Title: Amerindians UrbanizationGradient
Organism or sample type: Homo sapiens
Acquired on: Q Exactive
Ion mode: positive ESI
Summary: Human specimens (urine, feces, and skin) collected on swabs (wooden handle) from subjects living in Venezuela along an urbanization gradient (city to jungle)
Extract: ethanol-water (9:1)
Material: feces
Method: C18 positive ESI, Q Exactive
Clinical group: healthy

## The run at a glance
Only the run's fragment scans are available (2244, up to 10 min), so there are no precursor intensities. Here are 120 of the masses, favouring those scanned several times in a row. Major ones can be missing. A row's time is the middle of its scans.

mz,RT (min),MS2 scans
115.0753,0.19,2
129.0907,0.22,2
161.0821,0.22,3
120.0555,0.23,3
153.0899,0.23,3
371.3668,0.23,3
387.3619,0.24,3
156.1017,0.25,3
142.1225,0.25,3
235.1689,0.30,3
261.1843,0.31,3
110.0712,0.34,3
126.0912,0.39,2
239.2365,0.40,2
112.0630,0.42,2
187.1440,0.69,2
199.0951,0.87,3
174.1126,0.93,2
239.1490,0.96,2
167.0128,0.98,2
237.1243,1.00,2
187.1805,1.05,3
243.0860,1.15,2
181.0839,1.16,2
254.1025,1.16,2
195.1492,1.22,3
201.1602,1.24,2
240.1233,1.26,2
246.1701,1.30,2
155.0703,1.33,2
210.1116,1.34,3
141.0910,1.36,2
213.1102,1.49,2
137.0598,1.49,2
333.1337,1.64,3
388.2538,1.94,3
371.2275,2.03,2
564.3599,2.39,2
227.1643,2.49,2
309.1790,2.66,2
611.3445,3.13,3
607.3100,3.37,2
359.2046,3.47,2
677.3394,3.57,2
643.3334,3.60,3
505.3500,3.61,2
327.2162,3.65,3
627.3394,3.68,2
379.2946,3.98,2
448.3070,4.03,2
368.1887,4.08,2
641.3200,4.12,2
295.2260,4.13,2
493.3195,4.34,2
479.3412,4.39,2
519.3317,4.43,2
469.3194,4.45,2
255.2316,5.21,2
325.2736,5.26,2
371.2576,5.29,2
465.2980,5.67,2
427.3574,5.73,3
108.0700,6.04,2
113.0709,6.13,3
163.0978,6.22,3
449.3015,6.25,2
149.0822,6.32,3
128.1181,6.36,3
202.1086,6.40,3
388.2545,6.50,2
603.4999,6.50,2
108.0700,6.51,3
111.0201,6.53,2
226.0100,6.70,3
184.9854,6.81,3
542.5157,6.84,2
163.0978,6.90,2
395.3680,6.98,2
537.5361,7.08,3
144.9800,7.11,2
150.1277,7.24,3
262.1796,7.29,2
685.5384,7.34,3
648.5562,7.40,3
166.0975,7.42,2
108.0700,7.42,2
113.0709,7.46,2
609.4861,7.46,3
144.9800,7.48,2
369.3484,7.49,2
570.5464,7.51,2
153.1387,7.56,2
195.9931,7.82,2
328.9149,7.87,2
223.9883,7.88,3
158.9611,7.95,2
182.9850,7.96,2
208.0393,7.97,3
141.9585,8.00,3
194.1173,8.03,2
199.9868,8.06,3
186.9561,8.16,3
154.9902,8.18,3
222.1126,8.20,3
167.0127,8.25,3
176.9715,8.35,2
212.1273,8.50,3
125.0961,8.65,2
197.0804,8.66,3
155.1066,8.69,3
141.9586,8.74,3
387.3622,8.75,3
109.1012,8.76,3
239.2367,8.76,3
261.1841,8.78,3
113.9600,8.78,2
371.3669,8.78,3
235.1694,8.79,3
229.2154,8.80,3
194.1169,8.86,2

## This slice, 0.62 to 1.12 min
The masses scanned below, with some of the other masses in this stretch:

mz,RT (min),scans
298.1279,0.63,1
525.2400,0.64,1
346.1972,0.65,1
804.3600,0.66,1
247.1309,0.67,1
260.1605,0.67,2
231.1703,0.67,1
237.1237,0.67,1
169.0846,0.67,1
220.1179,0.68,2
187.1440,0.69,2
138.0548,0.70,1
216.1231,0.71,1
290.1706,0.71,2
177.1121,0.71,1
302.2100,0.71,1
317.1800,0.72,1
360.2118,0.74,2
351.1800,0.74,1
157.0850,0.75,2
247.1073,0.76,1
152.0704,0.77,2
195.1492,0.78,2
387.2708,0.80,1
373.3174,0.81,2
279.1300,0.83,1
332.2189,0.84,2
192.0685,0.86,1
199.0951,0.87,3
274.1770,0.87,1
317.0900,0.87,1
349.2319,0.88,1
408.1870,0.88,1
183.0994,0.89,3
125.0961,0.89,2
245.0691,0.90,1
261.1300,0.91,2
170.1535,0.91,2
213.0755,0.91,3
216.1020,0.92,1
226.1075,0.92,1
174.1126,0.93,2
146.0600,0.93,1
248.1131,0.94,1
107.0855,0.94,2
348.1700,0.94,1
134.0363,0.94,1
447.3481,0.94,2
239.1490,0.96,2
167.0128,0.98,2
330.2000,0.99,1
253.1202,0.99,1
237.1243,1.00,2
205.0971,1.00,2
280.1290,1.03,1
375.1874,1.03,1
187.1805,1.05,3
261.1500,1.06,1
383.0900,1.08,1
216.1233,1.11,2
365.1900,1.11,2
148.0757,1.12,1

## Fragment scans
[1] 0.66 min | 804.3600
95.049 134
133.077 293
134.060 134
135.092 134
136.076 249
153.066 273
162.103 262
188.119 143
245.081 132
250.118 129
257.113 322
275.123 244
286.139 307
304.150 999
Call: No confident formula. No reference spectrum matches.

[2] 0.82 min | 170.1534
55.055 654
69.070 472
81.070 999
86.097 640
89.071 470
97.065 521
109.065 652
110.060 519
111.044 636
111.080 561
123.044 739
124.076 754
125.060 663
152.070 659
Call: C10H20NO+; most likely C10H19NO as [M+H]+. No structure assigned.

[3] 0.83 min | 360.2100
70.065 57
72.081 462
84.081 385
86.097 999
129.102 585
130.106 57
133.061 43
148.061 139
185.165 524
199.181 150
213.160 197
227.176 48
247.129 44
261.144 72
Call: C16H30N3O6+; most likely C16H29N3O6 as [M+H]+. No structure assigned.
Chance of each structure for C16H29N3O6 [M+H]+:
- 0.06 Val-Ile-Glu, CCC(C)C(NC(=O)C(N)C(C)C)C(=O)NC(CCC(=O)O)C(=O)O
- 0.04 Leu-Val-Glu, CC(C)CC(N)C(=O)NC(C(=O)NC(CCC(=O)O)C(=O)O)C(C)C
- 0.04 Ile-Val-Glu, CCC(C)C(N)C(=O)NC(C(=O)NC(CCC(=O)O)C(=O)O)C(C)C
- 0.86 other
Peaks:
- m/z 70.065 C4H8N+
- m/z 72.081 C4H10N+
- m/z 84.081 C5H10N+
- m/z 86.097 C5H12N+
- m/z 129.102 C6H13N2O+
- m/z 133.061 C4H9N2O3+
- m/z 148.061 C5H10NO4+
- m/z 185.165 C10H21N2O+ (loss of C6H9NO5)
- m/z 199.181 C11H23N2O+ (loss of C5H7NO5)
- m/z 213.160 C11H21N2O2+ (loss of C5H9NO4)
- m/z 227.176 C12H23N2O2+ (loss of C4H7NO4)
- m/z 247.129 C10H19N2O5+ (loss of C6H11NO)
- m/z 261.144 C11H21N2O5+ (loss of C5H9NO)

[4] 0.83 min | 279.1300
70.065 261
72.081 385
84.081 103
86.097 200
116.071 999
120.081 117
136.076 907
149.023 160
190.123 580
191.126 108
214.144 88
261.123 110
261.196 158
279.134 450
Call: Small ions: 120.081 C8H10N+, 116.071 C5H10NO2+, 86.097 C5H12N+, 84.081 C5H10N+, 72.081 C4H10N+, 70.065 C4H8N+. Commonly read as 86.097 (leucine or isoleucine immonium), 70.065 (proline immonium), though other structures fit. No confident formula. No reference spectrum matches.

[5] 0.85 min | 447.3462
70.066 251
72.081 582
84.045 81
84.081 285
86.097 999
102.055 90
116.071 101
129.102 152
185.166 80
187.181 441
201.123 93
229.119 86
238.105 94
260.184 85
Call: Small ions: 116.071 C5H10NO2+, 102.055 C4H8NO2+, 86.097 C5H12N+, 84.081 C5H10N+, 84.045 C4H6NO+, 72.081 C4H10N+, 70.066 C4H8N+. Commonly read as 86.097 (leucine or isoleucine immonium), 84.081 (lysine or pipecolate immonium), 70.066 (proline immonium), though other structures fit. No confident formula. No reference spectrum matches.

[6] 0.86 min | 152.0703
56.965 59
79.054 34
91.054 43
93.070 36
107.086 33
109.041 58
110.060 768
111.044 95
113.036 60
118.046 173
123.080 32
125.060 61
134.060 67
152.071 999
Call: C8H10NO2+; most likely C8H9NO2 as [M+H]+. No structure assigned.
Chance of each structure for C8H9NO2 [M+H]+:
- 0.23 Acetaminophen, CC(=O)Nc1ccc(O)cc1
- 0.09 3-Acetamidophenol, CC(=O)Nc1cccc(O)c1
- 0.05 N-[(E)-2-(furan-3-yl)ethenyl]acetamide, CC(=O)NC=Cc1ccoc1
- 0.63 other
Peaks:
- m/z 79.054 C6H7+ (loss of C2H3NO2)
- m/z 91.054 C7H7+ (loss of CH3NO2)
- m/z 93.070 C7H9+ (loss of CHNO2)
- m/z 110.060 C6H8NO+ (loss of C2H2O)
- m/z 111.044 C6H7O2+ (loss of C2H3N)
- m/z 125.060 C7H9O2+ (loss of HCN)
- m/z 134.060 C8H8NO+ (loss of H2O)
- m/z 152.071 precursor

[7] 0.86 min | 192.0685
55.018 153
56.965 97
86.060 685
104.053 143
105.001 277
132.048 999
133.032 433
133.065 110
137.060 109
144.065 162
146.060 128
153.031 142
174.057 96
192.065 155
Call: [M+H]+ of C7H13NO3S; best candidate, uncertain: 3-(2-acetamidoethylsulfanyl)propanoic acid, CC(=O)NCCSCCC(=O)O.
Chance of each structure for C7H13NO3S [M+H]+:
- 0.67 3-(2-acetamidoethylsulfanyl)propanoic acid, CC(=O)NCCSCCC(=O)O
- 0.33 other
Peaks:
- m/z 55.018 C3H3O+ (loss of C4H11NO2S)
- m/z 86.060 C4H8NO+ (loss of C3H6O2S)
- m/z 104.053 C4H10NS+ (loss of C3H4O3)
- m/z 105.001 C3H5O2S+ (loss of C4H9NO)
- m/z 132.048 C5H10NOS+ (loss of C2H4O2)
- m/z 133.032 C5H9O2S+ (loss of C2H5NO)
- m/z 144.065 C6H10NO3+ (loss of CH4S)

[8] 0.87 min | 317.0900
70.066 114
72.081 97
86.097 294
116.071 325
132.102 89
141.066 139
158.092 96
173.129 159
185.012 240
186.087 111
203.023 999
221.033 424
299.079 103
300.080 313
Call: Best ion formula, uncertain: C17H14N2NaO3+. This ion alone may not settle the call.
Peaks:
- m/z 70.066 C4H8N+
- m/z 141.066 C6H9N2O2+ (loss of C11H5NaO)
- m/z 299.079 C17H12N2NaO2+ (loss of H2O)

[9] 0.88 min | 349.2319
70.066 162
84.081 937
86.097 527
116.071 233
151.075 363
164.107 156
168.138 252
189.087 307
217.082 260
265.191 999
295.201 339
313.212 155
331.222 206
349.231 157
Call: C16H33N2O6+; most likely C16H32N2O6 as [M+H]+. No structure assigned.
Peaks:
- m/z 70.066 C4H8N+
- m/z 84.081 C5H10N+
- m/z 86.097 C5H12N+
- m/z 116.071 C5H10NO2+
- m/z 151.075 C9H11O2+
- m/z 164.107 C10H14NO+
- m/z 168.138 C10H18NO+ (loss of C6H15NO5)
- m/z 189.087 C7H13N2O4+ (loss of C9H20O2)
- m/z 265.191 C15H25N2O2+
- m/z 295.201 C16H27N2O3+ (loss of 3 H2O)
- m/z 313.212 C16H29N2O4+ (loss of 2 H2O)
- m/z 331.222 C16H31N2O5+ (loss of H2O)
- m/z 349.231 precursor

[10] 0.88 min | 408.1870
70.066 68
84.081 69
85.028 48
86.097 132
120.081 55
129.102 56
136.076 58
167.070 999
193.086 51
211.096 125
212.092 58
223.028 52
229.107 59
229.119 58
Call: C17H30NO10+; most likely C17H26O10 as [M+NH4]+. No structure assigned. This scan alone may not settle the call.
Chance of each structure for C17H26O10 [M+NH4]+:
- 0.47 COc1cc(CC(O)CO)cc(OC)c1OC1OC(CO)C(O)C(O)C1O
- 0.09 Todatriol glucoside, COc1cc(CC(O)COC2OC(CO)C(O)C(O)C2O)cc(O)c1OC
- 0.06 COc1cc(CC(O)COC2OC(CO)C(O)C(O)C2O)cc(OC)c1O
- 0.38 other
Peaks:
- m/z 85.028 C4H5O2+
- m/z 167.070 C9H11O3+
- m/z 193.086 C11H13O3+
- m/z 211.096 C11H15O4+ (loss of C6H15NO6)
- m/z 212.092 C10H14NO4+ (loss of C7H16O6)
- m/z 229.107 C11H17O5+ (loss of C6H13NO5)

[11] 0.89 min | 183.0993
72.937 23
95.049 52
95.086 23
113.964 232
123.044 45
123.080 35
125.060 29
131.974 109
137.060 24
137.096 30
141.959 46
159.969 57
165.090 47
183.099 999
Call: Best ion formula, uncertain: C6H11N6O+. This scan alone may not settle the call.

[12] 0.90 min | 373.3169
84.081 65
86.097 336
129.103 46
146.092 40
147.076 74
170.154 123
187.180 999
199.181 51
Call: Small ions: 86.097 C5H12N+, 84.081 C5H10N+. Commonly read as 86.097 (leucine or isoleucine immonium), though other structures fit. Formula candidates: C19H41N4O3+, score 0.46. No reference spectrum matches.

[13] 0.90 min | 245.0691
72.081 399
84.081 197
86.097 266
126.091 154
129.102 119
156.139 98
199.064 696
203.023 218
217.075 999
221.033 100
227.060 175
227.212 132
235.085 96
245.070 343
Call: Losses from the precursor: H2O to 227.060, CO to 217.075, C3H6 to 203.023, CH2O2 to 199.064. Small ions: 86.097 C5H12N+, 84.081 C5H10N+, 72.081 C4H10N+. Commonly read as 86.097 (leucine or isoleucine immonium), 84.081 (lysine or pipecolate immonium), though other structures fit. Formula candidates: C10H14ClN2O3+, score 0.31. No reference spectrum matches.

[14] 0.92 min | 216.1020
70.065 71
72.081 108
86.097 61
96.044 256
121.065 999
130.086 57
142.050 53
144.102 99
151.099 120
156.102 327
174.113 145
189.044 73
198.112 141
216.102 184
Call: Best ion formula, uncertain: C13H14NO2+.
Peaks:
- m/z 70.065 C4H8N+ (loss of C9H6O2)
- m/z 96.044 C5H6NO+ (loss of C8H8O)
- m/z 121.065 C8H9O+ (loss of C5H5NO)
- m/z 216.102 precursor

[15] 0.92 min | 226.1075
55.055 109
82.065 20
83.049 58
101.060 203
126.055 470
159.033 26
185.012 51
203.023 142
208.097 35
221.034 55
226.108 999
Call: C11H16NO4+; most likely C11H15NO4 as [M+H]+. No structure assigned.
Chance of each structure for C11H15NO4 [M+H]+:
- 0.25 5-(3-hydroxy-2-methyl-4-oxo-1-pyridinyl)pentanoic acid, Cc1c(O)c(=O)ccn1CCCCC(=O)O
- 0.04 Cc1cc(O)cc(=O)n1CCCCC(=O)O (in silico)
- 0.71 other
Peaks:
- m/z 55.055 C4H7+ (loss of C7H9NO4)
- m/z 82.065 C5H8N+ (loss of C6H8O4)
- m/z 83.049 C5H7O+ (loss of C6H9NO3)
- m/z 101.060 C5H9O2+ (loss of C6H7NO2)
- m/z 126.055 C6H8NO2+ (loss of C5H8O2)
- m/z 208.097 C11H14NO3+ (loss of H2O)
- m/z 226.108 precursor

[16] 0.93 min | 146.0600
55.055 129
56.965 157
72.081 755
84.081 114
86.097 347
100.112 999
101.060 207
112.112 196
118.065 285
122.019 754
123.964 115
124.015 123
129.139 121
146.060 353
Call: Best ion formula, uncertain: C9H8NO+. May be an in-source fragment. Much of the strong signal is not assigned to this ion.

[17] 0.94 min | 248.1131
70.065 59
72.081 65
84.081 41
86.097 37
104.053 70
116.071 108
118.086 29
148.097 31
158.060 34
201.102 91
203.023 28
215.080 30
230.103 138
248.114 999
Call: Losses from the precursor: H2O to 230.103, C5H8O4 to 116.071, C6H8O6 to 72.081. Small ions: 148.097 C6H14NO3+, 118.086 C5H12NO2+, 116.071 C5H10NO2+, 86.097 C5H12N+, 84.081 C5H10N+, 72.081 C4H10N+, 70.065 C4H8N+. Commonly read as 86.097 (leucine or isoleucine immonium), 84.081 (lysine or pipecolate immonium), 70.065 (proline immonium), though other structures fit. No confident formula. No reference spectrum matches.

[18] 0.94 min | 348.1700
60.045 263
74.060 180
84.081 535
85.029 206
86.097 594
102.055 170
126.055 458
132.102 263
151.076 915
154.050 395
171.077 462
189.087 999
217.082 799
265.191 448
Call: Small ions: 102.055 C4H8NO2+, 86.097 C5H12N+, 85.029 C4H5O2+, 84.081 C5H10N+, 74.060 C3H8NO+, 60.045 C2H6NO+. Commonly read as 86.097 (leucine or isoleucine immonium), 84.081 (lysine or pipecolate immonium), though other structures fit. No confident formula. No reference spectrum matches.

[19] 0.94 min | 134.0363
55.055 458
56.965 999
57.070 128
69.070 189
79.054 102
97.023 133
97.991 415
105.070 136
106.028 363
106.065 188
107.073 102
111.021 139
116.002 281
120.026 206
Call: Small ions: 69.070 C5H9+, 57.070 C4H9+, 55.055 C4H7+. No confident formula. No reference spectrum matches.

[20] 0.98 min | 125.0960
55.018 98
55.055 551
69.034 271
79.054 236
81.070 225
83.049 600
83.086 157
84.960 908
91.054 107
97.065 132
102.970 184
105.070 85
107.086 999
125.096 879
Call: Best ion formula, uncertain: C8H13O+. May be an in-source fragment.
Peaks:
- m/z 55.018 C3H3O+ (loss of C5H10)
- m/z 55.055 C4H7+ (loss of C4H6O)
- m/z 69.034 C4H5O+ (loss of C4H8)
- m/z 79.054 C6H7+ (loss of C2H6O)
- m/z 81.070 C6H9+ (loss of C2H4O)
- m/z 83.049 C5H7O+ (loss of C3H6)
- m/z 83.086 C6H11+ (loss of C2H2O)
- m/z 91.054 C7H7+
- m/z 97.065 C6H9O+ (loss of C2H4)
- m/z 107.086 C8H11+ (loss of H2O)
- m/z 125.096 precursor

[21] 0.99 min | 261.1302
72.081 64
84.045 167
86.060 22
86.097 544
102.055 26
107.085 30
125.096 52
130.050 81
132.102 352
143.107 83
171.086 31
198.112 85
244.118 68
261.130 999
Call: Small ions: 107.085 C8H11+. No confident formula. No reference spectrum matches.

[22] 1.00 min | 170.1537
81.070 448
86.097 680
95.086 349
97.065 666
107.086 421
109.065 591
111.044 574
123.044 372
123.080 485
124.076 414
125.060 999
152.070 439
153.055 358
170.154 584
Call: Composition C10H20NO+; not identified further.

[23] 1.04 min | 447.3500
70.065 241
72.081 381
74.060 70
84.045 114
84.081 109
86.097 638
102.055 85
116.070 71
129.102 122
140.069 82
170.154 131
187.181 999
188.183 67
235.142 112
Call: Small ions: 116.070 C5H10NO2+, 102.055 C4H8NO2+, 86.097 C5H12N+, 84.081 C5H10N+, 84.045 C4H6NO+, 74.060 C3H8NO+, 72.081 C4H10N+, 70.065 C4H8N+. Commonly read as 86.097 (leucine or isoleucine immonium), 70.065 (proline immonium), though other structures fit. No confident formula. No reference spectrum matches.

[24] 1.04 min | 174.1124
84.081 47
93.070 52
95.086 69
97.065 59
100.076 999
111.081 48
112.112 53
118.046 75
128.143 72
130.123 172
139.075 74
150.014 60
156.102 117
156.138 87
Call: Composition C8H16NO3+; not identified further.
Peaks:
- m/z 84.081 C5H10N+ (loss of C3H6O3)
- m/z 93.070 C7H9+
- m/z 95.086 C7H11+ (loss of CH5NO3)
- m/z 97.065 C6H9O+ (loss of C2H7NO2)
- m/z 100.076 C5H10NO+ (loss of C3H6O2)
- m/z 111.081 C7H11O+ (loss of CH5NO2)
- m/z 112.112 C7H14N+ (loss of CH2O3)
- m/z 130.123 C7H16NO+ (loss of CO2)
- m/z 139.075 C8H11O2+ (loss of H2O + NH3)
- m/z 156.102 C8H14NO2+ (loss of H2O)

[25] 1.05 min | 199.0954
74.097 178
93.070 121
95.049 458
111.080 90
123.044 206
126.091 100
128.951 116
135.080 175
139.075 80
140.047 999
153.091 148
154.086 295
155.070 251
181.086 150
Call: C10H15O4+; most likely C10H14O4 as [M+H]+. No structure assigned. This scan alone may not settle the call.
Peaks:
- m/z 93.070 C7H9+ (loss of C3H6O4)
- m/z 95.049 C6H7O+ (loss of C4H8O3)
- m/z 111.080 C7H11O+ (loss of C3H4O3)
- m/z 123.044 C7H7O2+ (loss of C3H8O2)
- m/z 135.080 C9H11O+ (loss of CH2O2 + H2O)
- m/z 139.075 C8H11O2+ (loss of C2H4O2)
- m/z 140.047 C7H8O3+•
- m/z 153.091 C9H13O2+ (loss of CH2O2)
- m/z 155.070 C8H11O3+ (loss of C2H4O)
- m/z 181.086 C10H13O3+ (loss of H2O)

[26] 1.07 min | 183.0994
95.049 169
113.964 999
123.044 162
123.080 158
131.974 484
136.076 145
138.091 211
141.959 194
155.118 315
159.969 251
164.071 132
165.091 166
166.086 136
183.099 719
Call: Composition C6H11N6O+; not identified further. This scan alone may not settle the call. Much of the strong signal is not assigned to this ion.

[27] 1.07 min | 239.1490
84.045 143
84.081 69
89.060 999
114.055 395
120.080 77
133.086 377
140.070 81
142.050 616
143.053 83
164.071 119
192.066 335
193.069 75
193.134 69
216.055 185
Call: [M+H]+ of C10H22O6; probably pentaethylene glycol, OCCOCCOCCOCCOCCO or a near isomer. Much of the strong signal is not assigned to this ion.

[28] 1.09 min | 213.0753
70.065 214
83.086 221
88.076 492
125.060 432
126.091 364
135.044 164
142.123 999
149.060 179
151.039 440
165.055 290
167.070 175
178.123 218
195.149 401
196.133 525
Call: Losses from the precursor: CH2O2 to 167.070, CH2O2 + H2O to 149.060. Small ions: 83.086 C6H11+, 70.065 C4H8N+. Commonly read as 70.065 (proline immonium), though other structures fit. No confident formula. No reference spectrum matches.

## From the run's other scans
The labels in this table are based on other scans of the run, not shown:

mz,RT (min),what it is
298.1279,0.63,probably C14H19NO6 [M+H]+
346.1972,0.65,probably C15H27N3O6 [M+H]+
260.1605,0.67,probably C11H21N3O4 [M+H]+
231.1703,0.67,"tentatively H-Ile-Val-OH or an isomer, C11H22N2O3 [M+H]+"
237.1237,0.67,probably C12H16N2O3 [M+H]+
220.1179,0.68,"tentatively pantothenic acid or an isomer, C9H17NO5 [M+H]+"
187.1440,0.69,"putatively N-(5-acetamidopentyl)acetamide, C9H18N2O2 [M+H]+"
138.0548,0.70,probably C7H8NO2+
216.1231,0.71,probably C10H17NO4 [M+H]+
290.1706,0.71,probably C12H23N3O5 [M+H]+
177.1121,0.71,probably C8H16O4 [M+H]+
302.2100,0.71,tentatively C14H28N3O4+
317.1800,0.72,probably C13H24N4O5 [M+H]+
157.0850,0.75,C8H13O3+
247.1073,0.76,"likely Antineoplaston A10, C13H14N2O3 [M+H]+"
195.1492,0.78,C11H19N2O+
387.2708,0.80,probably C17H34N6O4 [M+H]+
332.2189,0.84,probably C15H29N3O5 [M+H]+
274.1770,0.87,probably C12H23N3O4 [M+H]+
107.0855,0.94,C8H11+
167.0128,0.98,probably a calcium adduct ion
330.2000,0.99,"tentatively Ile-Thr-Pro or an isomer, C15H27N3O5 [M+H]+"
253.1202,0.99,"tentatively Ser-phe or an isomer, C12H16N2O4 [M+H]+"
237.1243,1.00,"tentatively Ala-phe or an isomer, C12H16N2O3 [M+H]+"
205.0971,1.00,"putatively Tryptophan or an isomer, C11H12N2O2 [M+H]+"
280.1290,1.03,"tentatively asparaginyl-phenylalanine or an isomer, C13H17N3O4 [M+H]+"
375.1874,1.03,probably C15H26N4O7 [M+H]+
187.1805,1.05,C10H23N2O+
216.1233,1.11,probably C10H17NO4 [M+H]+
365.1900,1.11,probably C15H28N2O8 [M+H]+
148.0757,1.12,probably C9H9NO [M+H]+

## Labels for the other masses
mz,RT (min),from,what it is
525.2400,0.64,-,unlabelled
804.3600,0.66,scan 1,unlabelled
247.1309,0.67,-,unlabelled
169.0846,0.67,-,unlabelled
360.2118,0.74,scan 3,probably C16H29N3O6 [M+H]+
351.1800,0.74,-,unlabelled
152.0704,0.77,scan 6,probably C8H9NO2 [M+H]+
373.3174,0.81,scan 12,unlabelled
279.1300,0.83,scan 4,unlabelled
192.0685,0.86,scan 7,"tentatively 3-(2-acetamidoethylsulfanyl)propanoic acid, C7H13NO3S [M+H]+"
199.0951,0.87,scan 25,probably C10H14O4 [M+H]+
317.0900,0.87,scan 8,tentatively C17H14N2NaO3+
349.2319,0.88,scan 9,probably C16H32N2O6 [M+H]+
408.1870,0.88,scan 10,probably C17H26O10 [M+NH4]+
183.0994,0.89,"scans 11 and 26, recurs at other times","tentatively C6H11N6O+ (perhaps background, or a peak's tail)"
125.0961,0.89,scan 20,tentatively C8H13O+
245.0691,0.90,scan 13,unlabelled
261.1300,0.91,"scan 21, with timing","probably [M+Na]+ of the molecule that gives 239.1490 (likely pentaethylene glycol or an isomer), usually a lab contaminant"
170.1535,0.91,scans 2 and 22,probably C10H19NO [M+H]+
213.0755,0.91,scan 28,unlabelled
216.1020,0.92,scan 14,tentatively C13H14NO2+
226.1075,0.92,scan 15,probably C11H15NO4 [M+H]+
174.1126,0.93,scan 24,C8H16NO3+
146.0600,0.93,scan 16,tentatively C9H8NO+ (the spectrum may be mixed)
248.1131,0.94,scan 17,unlabelled
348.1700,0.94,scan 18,unlabelled
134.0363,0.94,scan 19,unlabelled
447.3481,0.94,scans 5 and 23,unlabelled
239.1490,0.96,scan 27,"likely pentaethylene glycol or an isomer, C10H22O6 [M+H]+ (the spectrum may be mixed), usually a lab contaminant"
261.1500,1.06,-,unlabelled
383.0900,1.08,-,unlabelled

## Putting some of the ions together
- At 0.96 min, 2 masses probably come from one molecule, likely pentaethylene glycol or an isomer (C10H22O6), usually a lab contaminant: 239.1490 [M+H]+ and 261.1300 [M+Na]+.